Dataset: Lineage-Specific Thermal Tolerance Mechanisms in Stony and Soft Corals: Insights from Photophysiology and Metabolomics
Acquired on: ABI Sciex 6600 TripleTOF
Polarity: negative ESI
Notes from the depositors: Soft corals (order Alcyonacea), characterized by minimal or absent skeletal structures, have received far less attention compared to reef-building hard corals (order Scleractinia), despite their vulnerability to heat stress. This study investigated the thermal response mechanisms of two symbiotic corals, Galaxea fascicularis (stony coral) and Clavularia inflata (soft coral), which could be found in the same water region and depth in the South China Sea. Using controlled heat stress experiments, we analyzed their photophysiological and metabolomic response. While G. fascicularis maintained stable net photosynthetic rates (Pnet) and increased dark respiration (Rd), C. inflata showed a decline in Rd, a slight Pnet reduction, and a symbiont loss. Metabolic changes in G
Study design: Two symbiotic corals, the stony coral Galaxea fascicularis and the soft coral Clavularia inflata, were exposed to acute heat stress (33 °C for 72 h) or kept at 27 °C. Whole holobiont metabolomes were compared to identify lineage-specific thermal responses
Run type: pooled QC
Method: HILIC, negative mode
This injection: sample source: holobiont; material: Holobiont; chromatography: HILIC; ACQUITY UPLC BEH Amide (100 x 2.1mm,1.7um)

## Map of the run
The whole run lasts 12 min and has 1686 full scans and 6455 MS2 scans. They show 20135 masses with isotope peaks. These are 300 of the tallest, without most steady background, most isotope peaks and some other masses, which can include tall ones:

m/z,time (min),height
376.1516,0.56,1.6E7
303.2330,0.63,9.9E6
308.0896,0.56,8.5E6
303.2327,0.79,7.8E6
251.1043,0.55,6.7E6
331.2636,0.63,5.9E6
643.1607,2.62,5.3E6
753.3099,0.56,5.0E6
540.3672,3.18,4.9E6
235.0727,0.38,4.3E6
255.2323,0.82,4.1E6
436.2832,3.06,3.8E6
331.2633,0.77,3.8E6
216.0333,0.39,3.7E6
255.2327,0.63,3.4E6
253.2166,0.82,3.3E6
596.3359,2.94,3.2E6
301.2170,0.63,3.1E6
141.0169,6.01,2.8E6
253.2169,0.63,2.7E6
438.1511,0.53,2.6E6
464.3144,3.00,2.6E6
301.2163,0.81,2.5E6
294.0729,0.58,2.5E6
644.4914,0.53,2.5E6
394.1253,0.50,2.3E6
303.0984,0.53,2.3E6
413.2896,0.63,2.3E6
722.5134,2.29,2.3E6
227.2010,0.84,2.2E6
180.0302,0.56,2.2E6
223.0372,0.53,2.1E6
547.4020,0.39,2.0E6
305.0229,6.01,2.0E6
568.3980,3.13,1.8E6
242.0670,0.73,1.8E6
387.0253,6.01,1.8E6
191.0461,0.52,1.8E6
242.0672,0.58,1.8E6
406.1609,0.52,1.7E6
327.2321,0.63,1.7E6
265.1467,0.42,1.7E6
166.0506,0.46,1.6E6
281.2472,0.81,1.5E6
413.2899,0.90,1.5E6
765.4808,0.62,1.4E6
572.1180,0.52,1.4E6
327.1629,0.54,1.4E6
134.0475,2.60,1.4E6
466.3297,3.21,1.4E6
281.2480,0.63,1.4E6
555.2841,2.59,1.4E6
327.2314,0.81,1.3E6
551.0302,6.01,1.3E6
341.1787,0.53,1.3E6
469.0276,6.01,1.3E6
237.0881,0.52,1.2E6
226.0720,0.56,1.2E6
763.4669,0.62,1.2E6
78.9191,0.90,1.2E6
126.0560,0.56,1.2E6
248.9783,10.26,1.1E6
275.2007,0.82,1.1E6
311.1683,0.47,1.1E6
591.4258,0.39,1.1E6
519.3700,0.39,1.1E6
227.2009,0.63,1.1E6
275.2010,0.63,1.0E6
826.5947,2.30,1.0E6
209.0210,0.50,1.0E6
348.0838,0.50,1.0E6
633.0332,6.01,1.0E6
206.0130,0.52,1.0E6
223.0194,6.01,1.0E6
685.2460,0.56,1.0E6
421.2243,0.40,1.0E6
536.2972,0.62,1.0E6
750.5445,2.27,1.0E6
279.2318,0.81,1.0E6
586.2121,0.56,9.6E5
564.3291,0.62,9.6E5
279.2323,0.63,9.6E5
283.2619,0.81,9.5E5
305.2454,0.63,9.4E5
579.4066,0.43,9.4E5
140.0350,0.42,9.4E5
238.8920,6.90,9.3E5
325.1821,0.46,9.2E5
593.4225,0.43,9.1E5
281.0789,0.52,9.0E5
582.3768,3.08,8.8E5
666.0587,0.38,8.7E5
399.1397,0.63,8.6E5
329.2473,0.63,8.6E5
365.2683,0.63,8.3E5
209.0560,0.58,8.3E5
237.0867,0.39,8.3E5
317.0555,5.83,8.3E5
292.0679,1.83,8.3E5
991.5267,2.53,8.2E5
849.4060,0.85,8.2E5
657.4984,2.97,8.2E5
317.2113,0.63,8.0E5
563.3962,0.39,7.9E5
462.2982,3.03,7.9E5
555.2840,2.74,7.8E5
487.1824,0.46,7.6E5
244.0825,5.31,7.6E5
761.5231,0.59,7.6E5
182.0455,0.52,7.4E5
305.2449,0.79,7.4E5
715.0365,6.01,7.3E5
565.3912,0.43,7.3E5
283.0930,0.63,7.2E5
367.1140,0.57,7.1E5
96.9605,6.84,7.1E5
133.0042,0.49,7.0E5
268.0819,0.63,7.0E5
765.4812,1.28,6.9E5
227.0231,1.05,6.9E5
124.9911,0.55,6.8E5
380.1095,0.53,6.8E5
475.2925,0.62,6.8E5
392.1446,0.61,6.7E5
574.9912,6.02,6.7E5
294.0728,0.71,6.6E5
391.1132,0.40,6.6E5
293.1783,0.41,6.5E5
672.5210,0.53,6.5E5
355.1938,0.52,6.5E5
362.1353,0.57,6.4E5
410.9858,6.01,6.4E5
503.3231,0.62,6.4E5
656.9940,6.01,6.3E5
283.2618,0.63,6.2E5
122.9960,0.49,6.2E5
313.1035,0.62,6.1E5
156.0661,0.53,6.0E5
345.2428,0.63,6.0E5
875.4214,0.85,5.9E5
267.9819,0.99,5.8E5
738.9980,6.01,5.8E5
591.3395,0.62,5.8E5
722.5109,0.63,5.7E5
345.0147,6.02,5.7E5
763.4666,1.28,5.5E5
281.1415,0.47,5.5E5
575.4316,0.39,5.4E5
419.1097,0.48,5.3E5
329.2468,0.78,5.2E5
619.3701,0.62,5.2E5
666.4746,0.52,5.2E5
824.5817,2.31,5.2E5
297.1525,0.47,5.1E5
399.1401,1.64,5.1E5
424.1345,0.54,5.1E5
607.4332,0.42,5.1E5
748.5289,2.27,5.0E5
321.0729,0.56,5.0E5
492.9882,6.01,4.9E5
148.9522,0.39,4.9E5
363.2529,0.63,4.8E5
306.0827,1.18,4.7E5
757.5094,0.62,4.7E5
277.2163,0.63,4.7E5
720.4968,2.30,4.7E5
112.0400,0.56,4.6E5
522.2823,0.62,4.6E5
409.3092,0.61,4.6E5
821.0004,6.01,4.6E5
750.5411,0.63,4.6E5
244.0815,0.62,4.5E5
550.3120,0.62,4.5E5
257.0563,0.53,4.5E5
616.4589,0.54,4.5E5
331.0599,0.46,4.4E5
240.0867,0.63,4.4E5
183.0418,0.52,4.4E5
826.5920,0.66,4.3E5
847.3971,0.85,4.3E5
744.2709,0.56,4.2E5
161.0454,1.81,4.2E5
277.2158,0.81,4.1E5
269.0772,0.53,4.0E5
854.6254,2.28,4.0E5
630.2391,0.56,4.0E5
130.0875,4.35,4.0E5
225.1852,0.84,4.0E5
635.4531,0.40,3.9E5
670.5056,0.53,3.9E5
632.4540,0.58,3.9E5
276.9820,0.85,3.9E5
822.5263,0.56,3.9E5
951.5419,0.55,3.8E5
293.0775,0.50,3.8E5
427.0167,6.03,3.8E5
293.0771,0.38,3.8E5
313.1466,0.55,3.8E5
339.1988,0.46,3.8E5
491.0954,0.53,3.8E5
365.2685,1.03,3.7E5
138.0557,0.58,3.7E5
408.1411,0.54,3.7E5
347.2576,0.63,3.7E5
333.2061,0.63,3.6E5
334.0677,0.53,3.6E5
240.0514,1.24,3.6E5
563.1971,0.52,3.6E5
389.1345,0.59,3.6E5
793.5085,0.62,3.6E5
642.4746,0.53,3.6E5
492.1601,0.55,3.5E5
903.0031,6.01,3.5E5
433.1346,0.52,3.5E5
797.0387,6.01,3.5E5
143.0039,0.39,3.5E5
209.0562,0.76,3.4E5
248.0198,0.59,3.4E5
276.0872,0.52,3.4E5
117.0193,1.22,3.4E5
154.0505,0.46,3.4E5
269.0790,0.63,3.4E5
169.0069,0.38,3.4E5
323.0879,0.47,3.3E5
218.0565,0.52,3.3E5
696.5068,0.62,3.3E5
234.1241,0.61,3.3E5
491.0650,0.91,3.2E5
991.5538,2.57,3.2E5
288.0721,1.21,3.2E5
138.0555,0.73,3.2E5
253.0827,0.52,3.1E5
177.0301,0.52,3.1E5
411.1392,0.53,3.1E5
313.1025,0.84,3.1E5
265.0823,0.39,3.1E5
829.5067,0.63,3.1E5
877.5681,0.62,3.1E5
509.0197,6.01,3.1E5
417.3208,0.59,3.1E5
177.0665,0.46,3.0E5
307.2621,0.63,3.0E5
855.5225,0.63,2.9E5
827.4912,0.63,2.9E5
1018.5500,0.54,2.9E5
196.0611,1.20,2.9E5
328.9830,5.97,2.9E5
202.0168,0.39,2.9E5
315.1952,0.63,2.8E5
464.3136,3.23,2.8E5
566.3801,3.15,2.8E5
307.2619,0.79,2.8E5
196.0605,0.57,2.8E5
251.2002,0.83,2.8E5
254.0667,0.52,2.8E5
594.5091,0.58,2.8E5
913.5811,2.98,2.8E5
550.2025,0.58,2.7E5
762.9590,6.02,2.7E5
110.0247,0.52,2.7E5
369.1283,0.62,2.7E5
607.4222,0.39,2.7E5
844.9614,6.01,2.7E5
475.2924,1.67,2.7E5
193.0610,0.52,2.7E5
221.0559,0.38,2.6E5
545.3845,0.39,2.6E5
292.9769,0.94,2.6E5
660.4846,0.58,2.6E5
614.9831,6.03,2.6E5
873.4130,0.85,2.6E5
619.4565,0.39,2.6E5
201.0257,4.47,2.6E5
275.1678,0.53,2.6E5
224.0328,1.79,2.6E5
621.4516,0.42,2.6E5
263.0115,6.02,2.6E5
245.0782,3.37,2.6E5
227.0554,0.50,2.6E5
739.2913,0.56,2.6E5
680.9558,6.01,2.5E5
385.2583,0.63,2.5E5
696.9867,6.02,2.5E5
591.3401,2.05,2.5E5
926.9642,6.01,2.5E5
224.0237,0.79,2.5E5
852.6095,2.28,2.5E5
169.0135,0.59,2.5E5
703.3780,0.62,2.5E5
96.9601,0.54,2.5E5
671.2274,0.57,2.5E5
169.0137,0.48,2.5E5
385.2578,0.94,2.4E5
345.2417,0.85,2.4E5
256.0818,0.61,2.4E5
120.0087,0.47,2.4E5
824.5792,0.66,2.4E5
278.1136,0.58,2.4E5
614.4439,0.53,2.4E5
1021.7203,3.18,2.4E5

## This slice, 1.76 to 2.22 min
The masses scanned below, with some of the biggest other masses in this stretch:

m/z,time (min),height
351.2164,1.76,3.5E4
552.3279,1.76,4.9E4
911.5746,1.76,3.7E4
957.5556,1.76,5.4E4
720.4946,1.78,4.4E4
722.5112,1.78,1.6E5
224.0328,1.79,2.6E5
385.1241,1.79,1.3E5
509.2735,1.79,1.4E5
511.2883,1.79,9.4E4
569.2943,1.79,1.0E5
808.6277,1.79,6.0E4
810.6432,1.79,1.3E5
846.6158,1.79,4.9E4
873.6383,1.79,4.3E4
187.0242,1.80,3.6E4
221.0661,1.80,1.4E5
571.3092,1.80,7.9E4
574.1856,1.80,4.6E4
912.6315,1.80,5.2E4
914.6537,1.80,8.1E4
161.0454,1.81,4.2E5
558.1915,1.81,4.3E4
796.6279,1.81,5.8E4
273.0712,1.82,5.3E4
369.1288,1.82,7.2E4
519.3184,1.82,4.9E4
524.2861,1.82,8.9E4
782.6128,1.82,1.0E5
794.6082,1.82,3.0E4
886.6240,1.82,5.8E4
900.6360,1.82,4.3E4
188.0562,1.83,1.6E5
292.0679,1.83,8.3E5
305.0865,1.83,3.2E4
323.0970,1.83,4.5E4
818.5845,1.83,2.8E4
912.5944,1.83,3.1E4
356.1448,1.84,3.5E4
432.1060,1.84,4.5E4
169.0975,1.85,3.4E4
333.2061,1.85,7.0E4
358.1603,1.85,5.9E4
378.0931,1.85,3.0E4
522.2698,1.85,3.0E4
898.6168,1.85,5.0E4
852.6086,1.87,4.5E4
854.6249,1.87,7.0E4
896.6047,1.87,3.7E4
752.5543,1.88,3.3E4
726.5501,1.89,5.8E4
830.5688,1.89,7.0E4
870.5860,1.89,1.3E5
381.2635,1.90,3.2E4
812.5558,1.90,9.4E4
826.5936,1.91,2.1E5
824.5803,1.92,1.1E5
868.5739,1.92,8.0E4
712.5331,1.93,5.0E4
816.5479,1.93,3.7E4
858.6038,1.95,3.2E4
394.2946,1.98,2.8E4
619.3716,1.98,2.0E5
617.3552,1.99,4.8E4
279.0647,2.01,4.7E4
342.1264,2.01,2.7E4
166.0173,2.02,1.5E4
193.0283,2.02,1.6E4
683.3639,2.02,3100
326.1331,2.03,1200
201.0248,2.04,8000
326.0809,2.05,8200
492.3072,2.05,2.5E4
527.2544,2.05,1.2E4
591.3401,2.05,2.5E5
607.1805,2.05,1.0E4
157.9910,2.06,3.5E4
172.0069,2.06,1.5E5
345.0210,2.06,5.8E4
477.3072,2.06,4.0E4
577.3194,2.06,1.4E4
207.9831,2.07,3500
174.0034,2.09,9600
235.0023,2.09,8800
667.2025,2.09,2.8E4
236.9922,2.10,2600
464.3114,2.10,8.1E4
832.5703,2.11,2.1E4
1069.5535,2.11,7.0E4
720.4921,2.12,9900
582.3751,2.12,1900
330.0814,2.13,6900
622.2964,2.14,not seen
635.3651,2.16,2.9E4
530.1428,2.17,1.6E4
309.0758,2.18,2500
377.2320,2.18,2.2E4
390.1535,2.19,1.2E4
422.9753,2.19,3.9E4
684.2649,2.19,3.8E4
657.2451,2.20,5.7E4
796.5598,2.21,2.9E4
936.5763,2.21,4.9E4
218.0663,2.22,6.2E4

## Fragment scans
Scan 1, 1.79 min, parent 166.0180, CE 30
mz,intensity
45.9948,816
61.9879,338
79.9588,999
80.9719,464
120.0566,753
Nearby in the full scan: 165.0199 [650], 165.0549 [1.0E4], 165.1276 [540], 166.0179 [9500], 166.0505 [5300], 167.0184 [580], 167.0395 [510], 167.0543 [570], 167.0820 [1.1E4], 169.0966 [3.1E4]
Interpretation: Ion formula C4H8NO4S-; adduct and structure open. This scan alone may not settle the call.

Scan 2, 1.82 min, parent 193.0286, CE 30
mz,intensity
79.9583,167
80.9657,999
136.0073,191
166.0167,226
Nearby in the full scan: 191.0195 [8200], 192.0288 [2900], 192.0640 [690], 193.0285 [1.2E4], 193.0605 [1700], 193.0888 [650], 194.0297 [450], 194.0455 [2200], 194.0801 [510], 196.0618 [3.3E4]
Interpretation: Likely formula C5H10N2O4S ([M-H]-, ion C5H9N2O4S-).
Peak formulas, by exact mass:
- 80.9657: HO3S- (C5H8N2O lost)
- 136.0073: C3H6NO3S- (C2H3NO lost)
- 166.0167: C4H8NO4S- (HCN lost)

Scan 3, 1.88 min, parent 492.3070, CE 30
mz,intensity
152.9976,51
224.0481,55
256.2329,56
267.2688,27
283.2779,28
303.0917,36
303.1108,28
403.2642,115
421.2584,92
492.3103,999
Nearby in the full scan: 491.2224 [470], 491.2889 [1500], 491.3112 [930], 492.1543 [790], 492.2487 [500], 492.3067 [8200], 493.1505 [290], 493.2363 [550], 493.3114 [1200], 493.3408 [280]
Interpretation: Ion formula probably C24H47NO7P-. This scan alone may not settle the call.
Peak formulas, by exact mass:
- 224.0481: C10H11NO3P-
- 267.2688: C18H35O-
- 492.3103: precursor

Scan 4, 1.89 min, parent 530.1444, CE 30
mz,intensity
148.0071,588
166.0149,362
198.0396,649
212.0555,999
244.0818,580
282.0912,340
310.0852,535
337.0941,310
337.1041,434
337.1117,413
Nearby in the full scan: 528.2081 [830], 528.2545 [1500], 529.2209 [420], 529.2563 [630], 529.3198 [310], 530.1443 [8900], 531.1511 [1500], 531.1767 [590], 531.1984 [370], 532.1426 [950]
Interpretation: Ranked ion formulas (unconfirmed): C21H28N3O11S-, score 0.20.

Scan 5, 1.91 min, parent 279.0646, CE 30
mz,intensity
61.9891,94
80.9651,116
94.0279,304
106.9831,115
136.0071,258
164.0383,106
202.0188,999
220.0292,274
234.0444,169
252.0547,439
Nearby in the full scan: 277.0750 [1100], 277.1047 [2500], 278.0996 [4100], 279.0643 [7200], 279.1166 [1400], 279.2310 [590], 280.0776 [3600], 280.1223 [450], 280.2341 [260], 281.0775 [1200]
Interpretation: Ion formula probably C9H15N2O6S-.
Peak formulas, by exact mass:
- 80.9651: HO3S- (C9H14N2O3 lost)
- 136.0071: C3H6NO3S- (C6H9NO3 lost)
- 164.0383: C5H10NO3S- (C4H5NO3 lost)
- 202.0188: C7H8NO4S- (C2H7NO2 lost)
- 220.0292: C7H10NO5S- (C2H5NO lost)
- 234.0444: C8H12NO5S- (CH3NO lost)
- 252.0547: C8H14NO6S- (HCN lost)

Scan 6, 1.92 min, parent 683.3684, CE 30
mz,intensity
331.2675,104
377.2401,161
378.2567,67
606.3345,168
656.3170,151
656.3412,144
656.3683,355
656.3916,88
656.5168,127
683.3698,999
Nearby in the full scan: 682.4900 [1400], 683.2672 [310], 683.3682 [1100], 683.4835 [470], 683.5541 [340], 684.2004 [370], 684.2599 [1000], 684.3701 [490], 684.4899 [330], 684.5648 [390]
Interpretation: Not annotated. The spectrum may be mixed.

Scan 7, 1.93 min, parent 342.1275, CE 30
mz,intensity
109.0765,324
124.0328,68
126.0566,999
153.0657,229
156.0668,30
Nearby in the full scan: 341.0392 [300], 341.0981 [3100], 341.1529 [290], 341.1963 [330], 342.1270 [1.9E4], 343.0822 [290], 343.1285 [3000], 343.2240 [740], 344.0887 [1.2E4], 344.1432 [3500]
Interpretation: Ranked ion formulas (unconfirmed): C14H20N3O7-, score 0.15.

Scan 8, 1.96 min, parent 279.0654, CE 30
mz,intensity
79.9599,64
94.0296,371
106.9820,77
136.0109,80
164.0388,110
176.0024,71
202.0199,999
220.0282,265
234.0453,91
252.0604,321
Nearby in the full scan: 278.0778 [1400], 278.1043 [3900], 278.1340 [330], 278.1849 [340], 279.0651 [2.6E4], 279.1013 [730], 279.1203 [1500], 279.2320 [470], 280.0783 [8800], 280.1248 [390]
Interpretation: Ion formula probably C9H15N2O6S-.

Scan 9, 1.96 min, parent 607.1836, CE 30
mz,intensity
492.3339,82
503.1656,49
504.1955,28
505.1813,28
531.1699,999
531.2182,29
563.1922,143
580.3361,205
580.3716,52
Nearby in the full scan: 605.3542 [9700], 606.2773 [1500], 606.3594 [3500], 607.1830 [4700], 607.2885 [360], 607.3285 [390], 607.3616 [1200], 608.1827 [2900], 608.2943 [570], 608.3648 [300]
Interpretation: Neutral losses: CO2 to 563.1922.

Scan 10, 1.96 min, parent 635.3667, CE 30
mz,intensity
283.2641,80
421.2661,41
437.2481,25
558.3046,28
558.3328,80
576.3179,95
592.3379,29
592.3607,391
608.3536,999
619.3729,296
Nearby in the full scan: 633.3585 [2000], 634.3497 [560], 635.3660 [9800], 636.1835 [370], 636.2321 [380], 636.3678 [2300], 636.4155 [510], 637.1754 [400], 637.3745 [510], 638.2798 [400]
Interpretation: Neutral losses: HCN to 608.3536, HNCO to 592.3607.

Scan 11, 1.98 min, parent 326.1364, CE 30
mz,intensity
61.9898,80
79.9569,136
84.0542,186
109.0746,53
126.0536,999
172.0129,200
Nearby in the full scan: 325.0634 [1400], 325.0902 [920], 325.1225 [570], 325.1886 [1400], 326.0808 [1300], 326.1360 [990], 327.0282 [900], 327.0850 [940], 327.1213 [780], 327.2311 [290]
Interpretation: Ion formula probably C19H20NO4-. Another ion of the same compound would help confirm this. Much of the strong signal is not assigned to this ion. The spectrum may be mixed.

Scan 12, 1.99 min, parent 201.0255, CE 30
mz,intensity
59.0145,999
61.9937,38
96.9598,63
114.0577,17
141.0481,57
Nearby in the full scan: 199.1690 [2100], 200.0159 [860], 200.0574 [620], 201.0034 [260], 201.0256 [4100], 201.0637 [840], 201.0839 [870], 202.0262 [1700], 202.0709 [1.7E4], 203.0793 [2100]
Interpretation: No confident match or formula.

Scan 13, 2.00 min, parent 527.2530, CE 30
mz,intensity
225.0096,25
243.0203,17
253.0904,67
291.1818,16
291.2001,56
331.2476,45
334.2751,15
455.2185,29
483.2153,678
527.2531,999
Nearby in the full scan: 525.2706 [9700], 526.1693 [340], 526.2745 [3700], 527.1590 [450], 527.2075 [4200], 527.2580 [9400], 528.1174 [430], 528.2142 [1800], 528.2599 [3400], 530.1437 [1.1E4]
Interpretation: Ranked ion formulas (unconfirmed): C24H39N4O7S-, score 0.13.

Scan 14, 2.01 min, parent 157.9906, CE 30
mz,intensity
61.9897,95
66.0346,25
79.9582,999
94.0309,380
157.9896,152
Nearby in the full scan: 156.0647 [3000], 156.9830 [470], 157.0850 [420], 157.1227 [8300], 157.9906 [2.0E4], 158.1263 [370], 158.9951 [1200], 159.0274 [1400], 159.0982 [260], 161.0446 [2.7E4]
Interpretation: Likely formula C5H5NO3S ([M-H]-, ion C5H4NO3S-). Class: Pyridines and derivatives.
Peak formulas, by exact mass:
- 94.0309: C5H4NO- (O2S lost)
Candidates for C5H5NO3S [M-H]-, with the chance of each:
- pyridine-3-sulfonic acid, O=S(=O)(O)c1cccnc1: 0.21
- pyridine-2-sulfonic acid, O=S(=O)(O)c1ccccn1: 0.06
- pyridine-4-sulfonic acid, O=S(=O)(O)c1ccncc1: 0.05
- other: 0.68

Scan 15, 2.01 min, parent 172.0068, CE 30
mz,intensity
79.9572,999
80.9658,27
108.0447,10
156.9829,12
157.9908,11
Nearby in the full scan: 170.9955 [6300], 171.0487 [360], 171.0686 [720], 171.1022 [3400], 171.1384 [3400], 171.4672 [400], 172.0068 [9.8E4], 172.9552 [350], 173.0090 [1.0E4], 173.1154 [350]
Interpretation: Ion formula C6H6NO3S-; adduct and structure open.

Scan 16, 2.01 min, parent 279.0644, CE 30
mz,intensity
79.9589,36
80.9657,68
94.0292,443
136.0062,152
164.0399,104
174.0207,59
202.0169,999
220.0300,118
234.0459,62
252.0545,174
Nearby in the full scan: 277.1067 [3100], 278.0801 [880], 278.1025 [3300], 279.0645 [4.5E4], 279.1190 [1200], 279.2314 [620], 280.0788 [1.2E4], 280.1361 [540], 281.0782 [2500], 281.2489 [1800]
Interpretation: Ion formula probably C9H15N2O6S-.
Peak formulas, by exact mass:
- 80.9657: HO3S- (C9H14N2O3 lost)
- 94.0292: C5H4NO- (C4H11NO5S lost)
- 136.0062: C3H6NO3S- (C6H9NO3 lost)
- 164.0399: C5H10NO3S- (C4H5NO3 lost)
- 202.0169: C7H8NO4S- (C2H7NO2 lost)
- 220.0300: C7H10NO5S- (C2H5NO lost)
- 234.0459: C8H12NO5S- (CH3NO lost)
- 252.0545: C8H14NO6S- (HCN lost)

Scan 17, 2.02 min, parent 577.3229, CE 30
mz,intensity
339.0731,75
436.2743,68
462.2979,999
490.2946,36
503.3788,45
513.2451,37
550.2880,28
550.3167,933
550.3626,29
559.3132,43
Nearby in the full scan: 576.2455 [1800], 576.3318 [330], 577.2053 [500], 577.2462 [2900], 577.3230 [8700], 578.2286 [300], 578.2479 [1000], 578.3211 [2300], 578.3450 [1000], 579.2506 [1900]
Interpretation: Ranked ion formulas (unconfirmed): C29H45N4O8-, score 0.15. Neutral losses: HCN to 550.3167.

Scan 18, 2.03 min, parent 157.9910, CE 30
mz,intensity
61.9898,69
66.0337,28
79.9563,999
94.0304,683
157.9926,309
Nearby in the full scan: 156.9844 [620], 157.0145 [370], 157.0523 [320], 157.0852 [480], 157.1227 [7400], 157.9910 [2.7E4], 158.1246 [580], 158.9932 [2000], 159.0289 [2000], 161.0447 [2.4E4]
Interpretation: Likely formula C5H5NO3S ([M-H]-, ion C5H4NO3S-). Class: Pyridines and derivatives.
Peak formulas, by exact mass:
- 94.0304: C5H4NO- (O2S lost)
- 157.9926: precursor
Candidates for C5H5NO3S [M-H]-, with the chance of each:
- pyridine-3-sulfonic acid, O=S(=O)(O)c1cccnc1: 0.21
- pyridine-2-sulfonic acid, O=S(=O)(O)c1ccccn1: 0.06
- pyridine-4-sulfonic acid, O=S(=O)(O)c1ccncc1: 0.05
- other: 0.68

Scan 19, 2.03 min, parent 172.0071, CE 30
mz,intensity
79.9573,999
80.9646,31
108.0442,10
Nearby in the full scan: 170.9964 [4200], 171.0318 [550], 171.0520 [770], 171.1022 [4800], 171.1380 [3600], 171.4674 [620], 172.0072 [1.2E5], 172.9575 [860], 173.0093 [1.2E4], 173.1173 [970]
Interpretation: Reads as inorganic or metal-containing ion.

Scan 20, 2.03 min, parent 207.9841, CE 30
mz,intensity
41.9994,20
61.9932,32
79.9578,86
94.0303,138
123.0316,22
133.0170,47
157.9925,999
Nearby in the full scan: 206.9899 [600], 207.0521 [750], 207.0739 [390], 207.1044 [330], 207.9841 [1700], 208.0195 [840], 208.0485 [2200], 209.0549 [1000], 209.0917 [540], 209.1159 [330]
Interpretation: Appears at about the same time as scan 15, and the two masses fit one molecule, C6H7NO3S, as [M-H]- there and [M+Cl]- here. So this ion is probably C6H7ClNO3S-.
Peak formulas, by exact mass:
- 94.0303: C5H4NO- (CH3ClO2S lost)
- 157.9925: C5H4NO3S- (CH3Cl lost)

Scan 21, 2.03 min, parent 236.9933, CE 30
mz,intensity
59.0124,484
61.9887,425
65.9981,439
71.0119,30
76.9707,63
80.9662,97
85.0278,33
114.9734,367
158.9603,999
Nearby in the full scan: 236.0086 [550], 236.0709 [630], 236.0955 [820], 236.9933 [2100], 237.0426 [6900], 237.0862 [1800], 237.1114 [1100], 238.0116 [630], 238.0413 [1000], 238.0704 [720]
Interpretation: Reads as inorganic or metal-containing ion. This scan alone may not settle the call. The spectrum may be mixed.

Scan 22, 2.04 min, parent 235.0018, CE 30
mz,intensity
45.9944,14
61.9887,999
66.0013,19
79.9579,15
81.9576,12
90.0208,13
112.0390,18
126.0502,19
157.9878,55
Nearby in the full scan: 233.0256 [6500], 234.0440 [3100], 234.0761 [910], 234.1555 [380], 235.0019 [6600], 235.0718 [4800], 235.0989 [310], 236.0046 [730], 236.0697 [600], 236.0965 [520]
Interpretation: Appears at about the same time as scan 20, and together they fit one molecule, C6H7NO3S, as [M+Cl]- there and [M+NO3]- here. From this scan alone: Ranked ion formulas (unconfirmed): C6H7N2O6S-, score 0.76.

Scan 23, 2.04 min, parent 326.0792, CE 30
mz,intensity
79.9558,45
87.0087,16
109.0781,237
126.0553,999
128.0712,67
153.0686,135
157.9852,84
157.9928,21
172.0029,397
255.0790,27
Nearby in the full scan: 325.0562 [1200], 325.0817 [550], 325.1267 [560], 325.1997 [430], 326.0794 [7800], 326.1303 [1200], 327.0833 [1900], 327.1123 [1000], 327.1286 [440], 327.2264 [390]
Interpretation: Ranked ion formulas (unconfirmed): C14H17NO6P-, score 0.81. Assuming C14H17NO6P-: peaks explained: 157.9852 CH5NO6P-, 128.0712 C6H10NO2-, 126.0553 C6H8NO2-.

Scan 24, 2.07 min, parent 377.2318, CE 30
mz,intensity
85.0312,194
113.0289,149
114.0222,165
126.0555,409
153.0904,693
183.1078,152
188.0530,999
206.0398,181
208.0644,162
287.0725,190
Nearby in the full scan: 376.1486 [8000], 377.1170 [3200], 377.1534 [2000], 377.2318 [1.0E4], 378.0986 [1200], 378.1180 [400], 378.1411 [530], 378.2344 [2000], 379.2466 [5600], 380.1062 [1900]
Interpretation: Ion formula probably C22H33O5-. This scan alone may not settle the call. Much of the strong signal is not assigned to this ion.

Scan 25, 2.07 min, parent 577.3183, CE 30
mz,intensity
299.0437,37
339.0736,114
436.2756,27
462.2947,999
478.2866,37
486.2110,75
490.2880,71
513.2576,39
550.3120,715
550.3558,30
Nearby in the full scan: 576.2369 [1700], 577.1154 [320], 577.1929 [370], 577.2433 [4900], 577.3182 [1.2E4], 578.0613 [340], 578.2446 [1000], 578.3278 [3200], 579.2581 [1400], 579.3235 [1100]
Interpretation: Neutral losses: HCN to 550.3120.

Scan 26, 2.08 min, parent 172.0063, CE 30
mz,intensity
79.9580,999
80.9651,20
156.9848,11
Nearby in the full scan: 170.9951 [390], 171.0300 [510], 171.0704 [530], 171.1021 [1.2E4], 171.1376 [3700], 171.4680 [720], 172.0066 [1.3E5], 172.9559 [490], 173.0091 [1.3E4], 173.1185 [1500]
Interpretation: Elutes with scan 20, and together they fit one molecule, C6H7NO3S, as [M+Cl]- there and [M-H]- here. That would make the ion C6H6NO3S-.
Candidates for C6H7NO3S [M-H]-, with the chance of each:
- Metanilic acid, Nc1cccc(S(=O)(=O)O)c1: 0.31
- Sulfanilic acid, Nc1ccc(S(=O)(=O)O)cc1: 0.17
- Aniline-2-sulfonic acid, Nc1ccccc1S(=O)(=O)O: 0.11
- 7-azabicyclo[2.2.1]hepta-2,5-diene-2-sulfonic acid, O=S(=O)(O)C1=CC2C=CC1N2: 0.03
- other: 0.38

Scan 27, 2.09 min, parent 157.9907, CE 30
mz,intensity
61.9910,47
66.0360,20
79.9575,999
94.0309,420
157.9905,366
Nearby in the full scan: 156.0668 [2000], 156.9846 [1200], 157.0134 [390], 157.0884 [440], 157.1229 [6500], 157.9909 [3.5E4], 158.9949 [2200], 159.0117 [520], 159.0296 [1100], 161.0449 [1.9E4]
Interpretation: Likely formula C5H5NO3S ([M-H]-, ion C5H4NO3S-). Class: Pyridines and derivatives.
Peak formulas, by exact mass:
- 94.0309: C5H4NO- (O2S lost)
- 157.9905: precursor
Candidates for C5H5NO3S [M-H]-, with the chance of each:
- pyridine-3-sulfonic acid, O=S(=O)(O)c1cccnc1: 0.21
- pyridine-2-sulfonic acid, O=S(=O)(O)c1ccccn1: 0.06
- pyridine-4-sulfonic acid, O=S(=O)(O)c1ccncc1: 0.05
- other: 0.68

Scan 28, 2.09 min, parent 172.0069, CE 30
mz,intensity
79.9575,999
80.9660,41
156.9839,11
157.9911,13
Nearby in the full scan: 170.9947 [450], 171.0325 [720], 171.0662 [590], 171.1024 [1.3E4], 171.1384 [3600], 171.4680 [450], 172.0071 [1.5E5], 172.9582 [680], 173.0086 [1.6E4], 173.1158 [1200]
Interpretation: Appears at about the same time as scan 20, and together they fit one molecule, C6H7NO3S, as [M+Cl]- there and [M-H]- here. So this ion is probably C6H6NO3S-.
Peak formulas, by exact mass:
- 80.9660: HO3S- (C6H5N lost)
Candidates for C6H7NO3S [M-H]-, with the chance of each:
- Metanilic acid, Nc1cccc(S(=O)(=O)O)c1: 0.31
- Sulfanilic acid, Nc1ccc(S(=O)(=O)O)cc1: 0.17
- Aniline-2-sulfonic acid, Nc1ccccc1S(=O)(=O)O: 0.11
- 7-azabicyclo[2.2.1]hepta-2,5-diene-2-sulfonic acid, O=S(=O)(O)C1=CC2C=CC1N2: 0.03
- other: 0.38

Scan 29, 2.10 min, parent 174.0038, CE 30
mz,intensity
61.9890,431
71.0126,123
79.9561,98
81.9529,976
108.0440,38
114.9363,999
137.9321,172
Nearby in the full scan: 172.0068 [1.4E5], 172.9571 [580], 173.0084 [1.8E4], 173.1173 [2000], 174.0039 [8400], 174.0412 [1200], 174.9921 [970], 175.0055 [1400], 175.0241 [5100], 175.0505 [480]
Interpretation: Reads as inorganic or metal-containing ion.

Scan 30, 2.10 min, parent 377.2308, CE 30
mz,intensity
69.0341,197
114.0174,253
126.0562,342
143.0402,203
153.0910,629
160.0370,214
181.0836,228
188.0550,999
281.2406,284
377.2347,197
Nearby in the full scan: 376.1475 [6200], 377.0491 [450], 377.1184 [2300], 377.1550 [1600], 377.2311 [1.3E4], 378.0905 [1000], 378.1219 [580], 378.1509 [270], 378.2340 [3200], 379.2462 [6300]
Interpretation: Ion formula probably C22H33O5-. This scan alone may not settle the call. Much of the strong signal is not assigned to this ion.

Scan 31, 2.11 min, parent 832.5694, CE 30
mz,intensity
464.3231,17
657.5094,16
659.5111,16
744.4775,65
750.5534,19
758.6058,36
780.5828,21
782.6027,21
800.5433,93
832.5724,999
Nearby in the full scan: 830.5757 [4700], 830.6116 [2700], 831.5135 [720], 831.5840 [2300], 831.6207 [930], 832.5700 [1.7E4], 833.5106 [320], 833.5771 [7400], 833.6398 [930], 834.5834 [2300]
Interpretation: Neutral losses: CH4O to 800.5433.

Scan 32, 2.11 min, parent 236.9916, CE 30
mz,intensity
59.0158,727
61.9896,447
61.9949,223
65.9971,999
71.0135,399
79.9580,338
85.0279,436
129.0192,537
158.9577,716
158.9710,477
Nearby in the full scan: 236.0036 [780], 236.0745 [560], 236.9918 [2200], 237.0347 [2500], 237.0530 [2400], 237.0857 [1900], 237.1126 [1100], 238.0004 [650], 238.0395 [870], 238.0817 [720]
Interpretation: Reads as inorganic or metal-containing ion. This scan alone may not settle the call. The spectrum may be mixed.

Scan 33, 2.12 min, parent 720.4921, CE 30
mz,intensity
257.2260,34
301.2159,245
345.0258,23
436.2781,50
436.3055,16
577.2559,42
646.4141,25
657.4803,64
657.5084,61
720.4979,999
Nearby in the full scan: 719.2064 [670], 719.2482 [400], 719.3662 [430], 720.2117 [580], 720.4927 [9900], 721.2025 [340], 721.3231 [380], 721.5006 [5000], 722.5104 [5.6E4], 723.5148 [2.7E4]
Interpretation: Likely formula C41H72NO7P ([M-H]-, ion C41H71NO7P-). Class: Glycerophospholipids.
Peak formulas, by exact mass:
- 257.2260: C19H29-
- 301.2159: C20H29O2-
- 720.4979: precursor

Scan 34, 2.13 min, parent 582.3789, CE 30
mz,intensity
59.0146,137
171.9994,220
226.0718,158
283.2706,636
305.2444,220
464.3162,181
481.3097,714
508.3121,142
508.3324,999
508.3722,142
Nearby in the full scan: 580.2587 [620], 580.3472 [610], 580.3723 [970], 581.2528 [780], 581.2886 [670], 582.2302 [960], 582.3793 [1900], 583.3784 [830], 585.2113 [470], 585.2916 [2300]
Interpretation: Ion formula C28H57NO9P-; adduct and structure open. This scan alone may not settle the call.

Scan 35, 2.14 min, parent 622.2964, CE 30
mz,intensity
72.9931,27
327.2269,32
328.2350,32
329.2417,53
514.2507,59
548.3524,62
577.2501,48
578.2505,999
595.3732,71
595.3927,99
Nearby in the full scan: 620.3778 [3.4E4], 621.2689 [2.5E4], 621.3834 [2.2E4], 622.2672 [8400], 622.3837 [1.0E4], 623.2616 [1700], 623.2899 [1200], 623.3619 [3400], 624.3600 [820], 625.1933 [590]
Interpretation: Ion formula probably C26H48F3NO10P-. Another ion of the same compound would help confirm this.

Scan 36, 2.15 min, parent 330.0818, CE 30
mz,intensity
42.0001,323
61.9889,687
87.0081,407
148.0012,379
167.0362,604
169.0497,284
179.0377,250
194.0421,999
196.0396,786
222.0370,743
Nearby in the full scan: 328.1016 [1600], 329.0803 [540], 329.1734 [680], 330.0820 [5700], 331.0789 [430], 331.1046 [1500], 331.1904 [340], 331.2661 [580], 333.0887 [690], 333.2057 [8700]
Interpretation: Small ions: 87.0081 C3H3O3-.

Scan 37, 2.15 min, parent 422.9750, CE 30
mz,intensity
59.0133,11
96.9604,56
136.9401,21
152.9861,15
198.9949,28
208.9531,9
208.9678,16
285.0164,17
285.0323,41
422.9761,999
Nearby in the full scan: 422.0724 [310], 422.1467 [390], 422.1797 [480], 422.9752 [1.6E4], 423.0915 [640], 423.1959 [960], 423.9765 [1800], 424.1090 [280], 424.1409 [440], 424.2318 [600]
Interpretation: Reads as inorganic or metal-containing ion.

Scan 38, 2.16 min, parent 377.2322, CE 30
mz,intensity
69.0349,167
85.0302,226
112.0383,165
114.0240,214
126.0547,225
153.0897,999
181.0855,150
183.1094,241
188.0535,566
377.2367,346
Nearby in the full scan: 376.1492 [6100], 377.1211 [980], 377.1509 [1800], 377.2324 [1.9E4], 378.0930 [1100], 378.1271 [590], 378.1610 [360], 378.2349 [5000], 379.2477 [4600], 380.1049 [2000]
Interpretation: Ion formula probably C22H33O5-. This scan alone may not settle the call. Much of the strong signal is not assigned to this ion.

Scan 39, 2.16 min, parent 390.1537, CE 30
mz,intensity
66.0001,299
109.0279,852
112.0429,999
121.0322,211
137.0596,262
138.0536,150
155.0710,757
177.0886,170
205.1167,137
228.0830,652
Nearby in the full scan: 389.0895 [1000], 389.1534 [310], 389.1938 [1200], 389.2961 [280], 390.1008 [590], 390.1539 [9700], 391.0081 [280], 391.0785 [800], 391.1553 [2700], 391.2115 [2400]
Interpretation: Ion formula probably C20H24NO7-. This scan alone may not settle the call. Much of the strong signal is not assigned to this ion.

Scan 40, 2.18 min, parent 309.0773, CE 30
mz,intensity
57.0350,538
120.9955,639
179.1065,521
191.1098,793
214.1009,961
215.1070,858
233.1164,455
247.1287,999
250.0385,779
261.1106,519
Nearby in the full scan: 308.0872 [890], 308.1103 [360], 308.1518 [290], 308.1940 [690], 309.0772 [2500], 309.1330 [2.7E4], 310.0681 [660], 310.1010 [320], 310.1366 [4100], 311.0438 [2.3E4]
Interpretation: Small ions: 57.0350 C3H5O-. The spectrum may be mixed.

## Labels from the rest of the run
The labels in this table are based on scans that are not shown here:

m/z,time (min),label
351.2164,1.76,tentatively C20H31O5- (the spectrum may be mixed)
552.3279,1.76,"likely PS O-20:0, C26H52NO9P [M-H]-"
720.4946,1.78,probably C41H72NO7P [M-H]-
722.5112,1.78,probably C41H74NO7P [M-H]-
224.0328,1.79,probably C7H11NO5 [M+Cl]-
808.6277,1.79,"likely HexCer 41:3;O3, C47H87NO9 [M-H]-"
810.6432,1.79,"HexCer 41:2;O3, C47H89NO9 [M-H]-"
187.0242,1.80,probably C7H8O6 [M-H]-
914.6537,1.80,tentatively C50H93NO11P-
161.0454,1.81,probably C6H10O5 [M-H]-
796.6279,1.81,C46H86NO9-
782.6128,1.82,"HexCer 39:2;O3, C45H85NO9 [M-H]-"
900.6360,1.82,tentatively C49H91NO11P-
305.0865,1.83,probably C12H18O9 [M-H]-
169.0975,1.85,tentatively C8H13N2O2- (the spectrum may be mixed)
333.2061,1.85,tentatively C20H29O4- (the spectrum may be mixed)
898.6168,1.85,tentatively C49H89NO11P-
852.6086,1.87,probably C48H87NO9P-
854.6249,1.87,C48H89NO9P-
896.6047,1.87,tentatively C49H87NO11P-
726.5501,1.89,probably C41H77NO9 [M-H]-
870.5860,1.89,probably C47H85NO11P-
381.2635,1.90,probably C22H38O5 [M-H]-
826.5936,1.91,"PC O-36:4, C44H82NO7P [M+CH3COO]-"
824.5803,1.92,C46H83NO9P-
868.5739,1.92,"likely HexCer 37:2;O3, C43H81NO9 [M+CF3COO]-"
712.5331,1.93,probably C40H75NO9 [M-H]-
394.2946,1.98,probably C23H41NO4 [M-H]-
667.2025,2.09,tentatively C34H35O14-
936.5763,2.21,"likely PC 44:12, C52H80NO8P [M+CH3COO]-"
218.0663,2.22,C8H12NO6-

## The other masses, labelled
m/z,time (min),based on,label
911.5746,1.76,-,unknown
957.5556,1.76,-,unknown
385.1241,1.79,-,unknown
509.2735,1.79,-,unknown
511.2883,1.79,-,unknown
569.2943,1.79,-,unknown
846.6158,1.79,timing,probably [M+Cl]- of the molecule that gives 810.6432 (HexCer 41:2;O3)
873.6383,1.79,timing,probably [M+NO3]- of the molecule that gives 810.6432 (HexCer 41:2;O3)
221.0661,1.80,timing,probably [M+CH3COO]- of the molecule that gives 161.0454 (C6H10O5)
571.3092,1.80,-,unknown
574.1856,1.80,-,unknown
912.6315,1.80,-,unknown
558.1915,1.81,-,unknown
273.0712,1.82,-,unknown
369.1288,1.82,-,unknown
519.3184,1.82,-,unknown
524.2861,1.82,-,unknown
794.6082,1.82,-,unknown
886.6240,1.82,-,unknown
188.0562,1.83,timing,probably [M-H]- of the molecule that gives 224.0328 (C7H11NO5)
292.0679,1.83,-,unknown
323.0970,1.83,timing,probably [2M-H]- of the molecule that gives 161.0454 (C6H10O5)
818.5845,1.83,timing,probably [M+Cl]- of the molecule that gives 782.6128 (HexCer 39:2;O3)
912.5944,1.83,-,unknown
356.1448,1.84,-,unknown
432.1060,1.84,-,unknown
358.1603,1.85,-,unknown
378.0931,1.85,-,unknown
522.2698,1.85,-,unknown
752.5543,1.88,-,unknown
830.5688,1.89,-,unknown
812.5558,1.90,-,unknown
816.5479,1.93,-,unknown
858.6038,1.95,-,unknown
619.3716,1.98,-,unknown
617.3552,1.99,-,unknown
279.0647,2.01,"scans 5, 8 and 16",tentatively C9H15N2O6S-
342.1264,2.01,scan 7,unknown
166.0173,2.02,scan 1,probably C4H8NO4S-
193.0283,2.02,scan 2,probably C5H10N2O4S [M-H]-
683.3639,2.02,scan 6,unknown
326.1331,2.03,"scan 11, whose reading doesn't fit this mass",unknown
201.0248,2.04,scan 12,unknown
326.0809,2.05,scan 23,unknown
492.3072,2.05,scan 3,tentatively C24H47NO7P-
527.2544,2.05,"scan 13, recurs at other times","unknown (perhaps background, or a peak's tail)"
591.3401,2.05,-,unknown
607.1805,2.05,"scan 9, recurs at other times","unknown (perhaps background, or a peak's tail)"
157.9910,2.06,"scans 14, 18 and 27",probably C5H5NO3S [M-H]-
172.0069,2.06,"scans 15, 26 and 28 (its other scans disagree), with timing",probably [M-H]- of the molecule that gives 207.9831 (C6H7NO3S)
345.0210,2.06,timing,probably [2M-H]- of the molecule that gives 207.9831 (C6H7NO3S)
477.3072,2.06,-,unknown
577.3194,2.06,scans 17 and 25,unknown
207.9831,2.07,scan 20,probably C6H7NO3S [M+Cl]- (the spectrum may be mixed)
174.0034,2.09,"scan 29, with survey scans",probably an isotope peak of 172.0069
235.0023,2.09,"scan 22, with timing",probably [M+NO3]- of the molecule that gives 207.9831 (C6H7NO3S)
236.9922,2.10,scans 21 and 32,probably an inorganic or metal-containing ion
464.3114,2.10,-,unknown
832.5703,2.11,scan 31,unknown
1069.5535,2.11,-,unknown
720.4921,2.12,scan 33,probably C41H72NO7P [M-H]-
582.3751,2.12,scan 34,probably C28H57NO9P-
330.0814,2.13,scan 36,unknown
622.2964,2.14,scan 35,"tentatively C26H48F3NO10P- (not in the survey scan, so doubtful)"
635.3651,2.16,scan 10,unknown
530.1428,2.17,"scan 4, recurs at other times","unknown (perhaps background, or a peak's tail)"
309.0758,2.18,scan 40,unknown
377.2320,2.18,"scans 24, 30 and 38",tentatively C22H33O5- (the spectrum may be mixed)
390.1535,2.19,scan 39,tentatively C20H24NO7- (the spectrum may be mixed)
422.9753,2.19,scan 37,probably an inorganic or metal-containing ion
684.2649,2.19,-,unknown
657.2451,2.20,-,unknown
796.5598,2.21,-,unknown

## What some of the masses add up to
- At 1.79 min, 3 masses probably come from one molecule, HexCer 41:2;O3 (C47H89NO9): 810.6432 [M-H]-, 846.6158 [M+Cl]- and 873.6383 [M+NO3]-.
- At 1.79 min, 2 masses probably come from one molecule, C7H11NO5: 224.0328 [M+Cl]- and 188.0562 [M-H]-.
- At 1.81 min, 3 masses probably come from one molecule, C6H10O5: 161.0454 [M-H]-, 221.0661 [M+CH3COO]- and 323.0970 [2M-H]-.
- At 1.82 min, 2 masses probably come from one molecule, HexCer 39:2;O3 (C45H85NO9): 782.6128 [M-H]- and 818.5845 [M+Cl]-.
- At 2.07 min, 4 masses probably come from one molecule, C6H7NO3S: 207.9831 [M+Cl]-, 172.0069 [M-H]-, 235.0023 [M+NO3]- and 345.0210 [2M-H]-.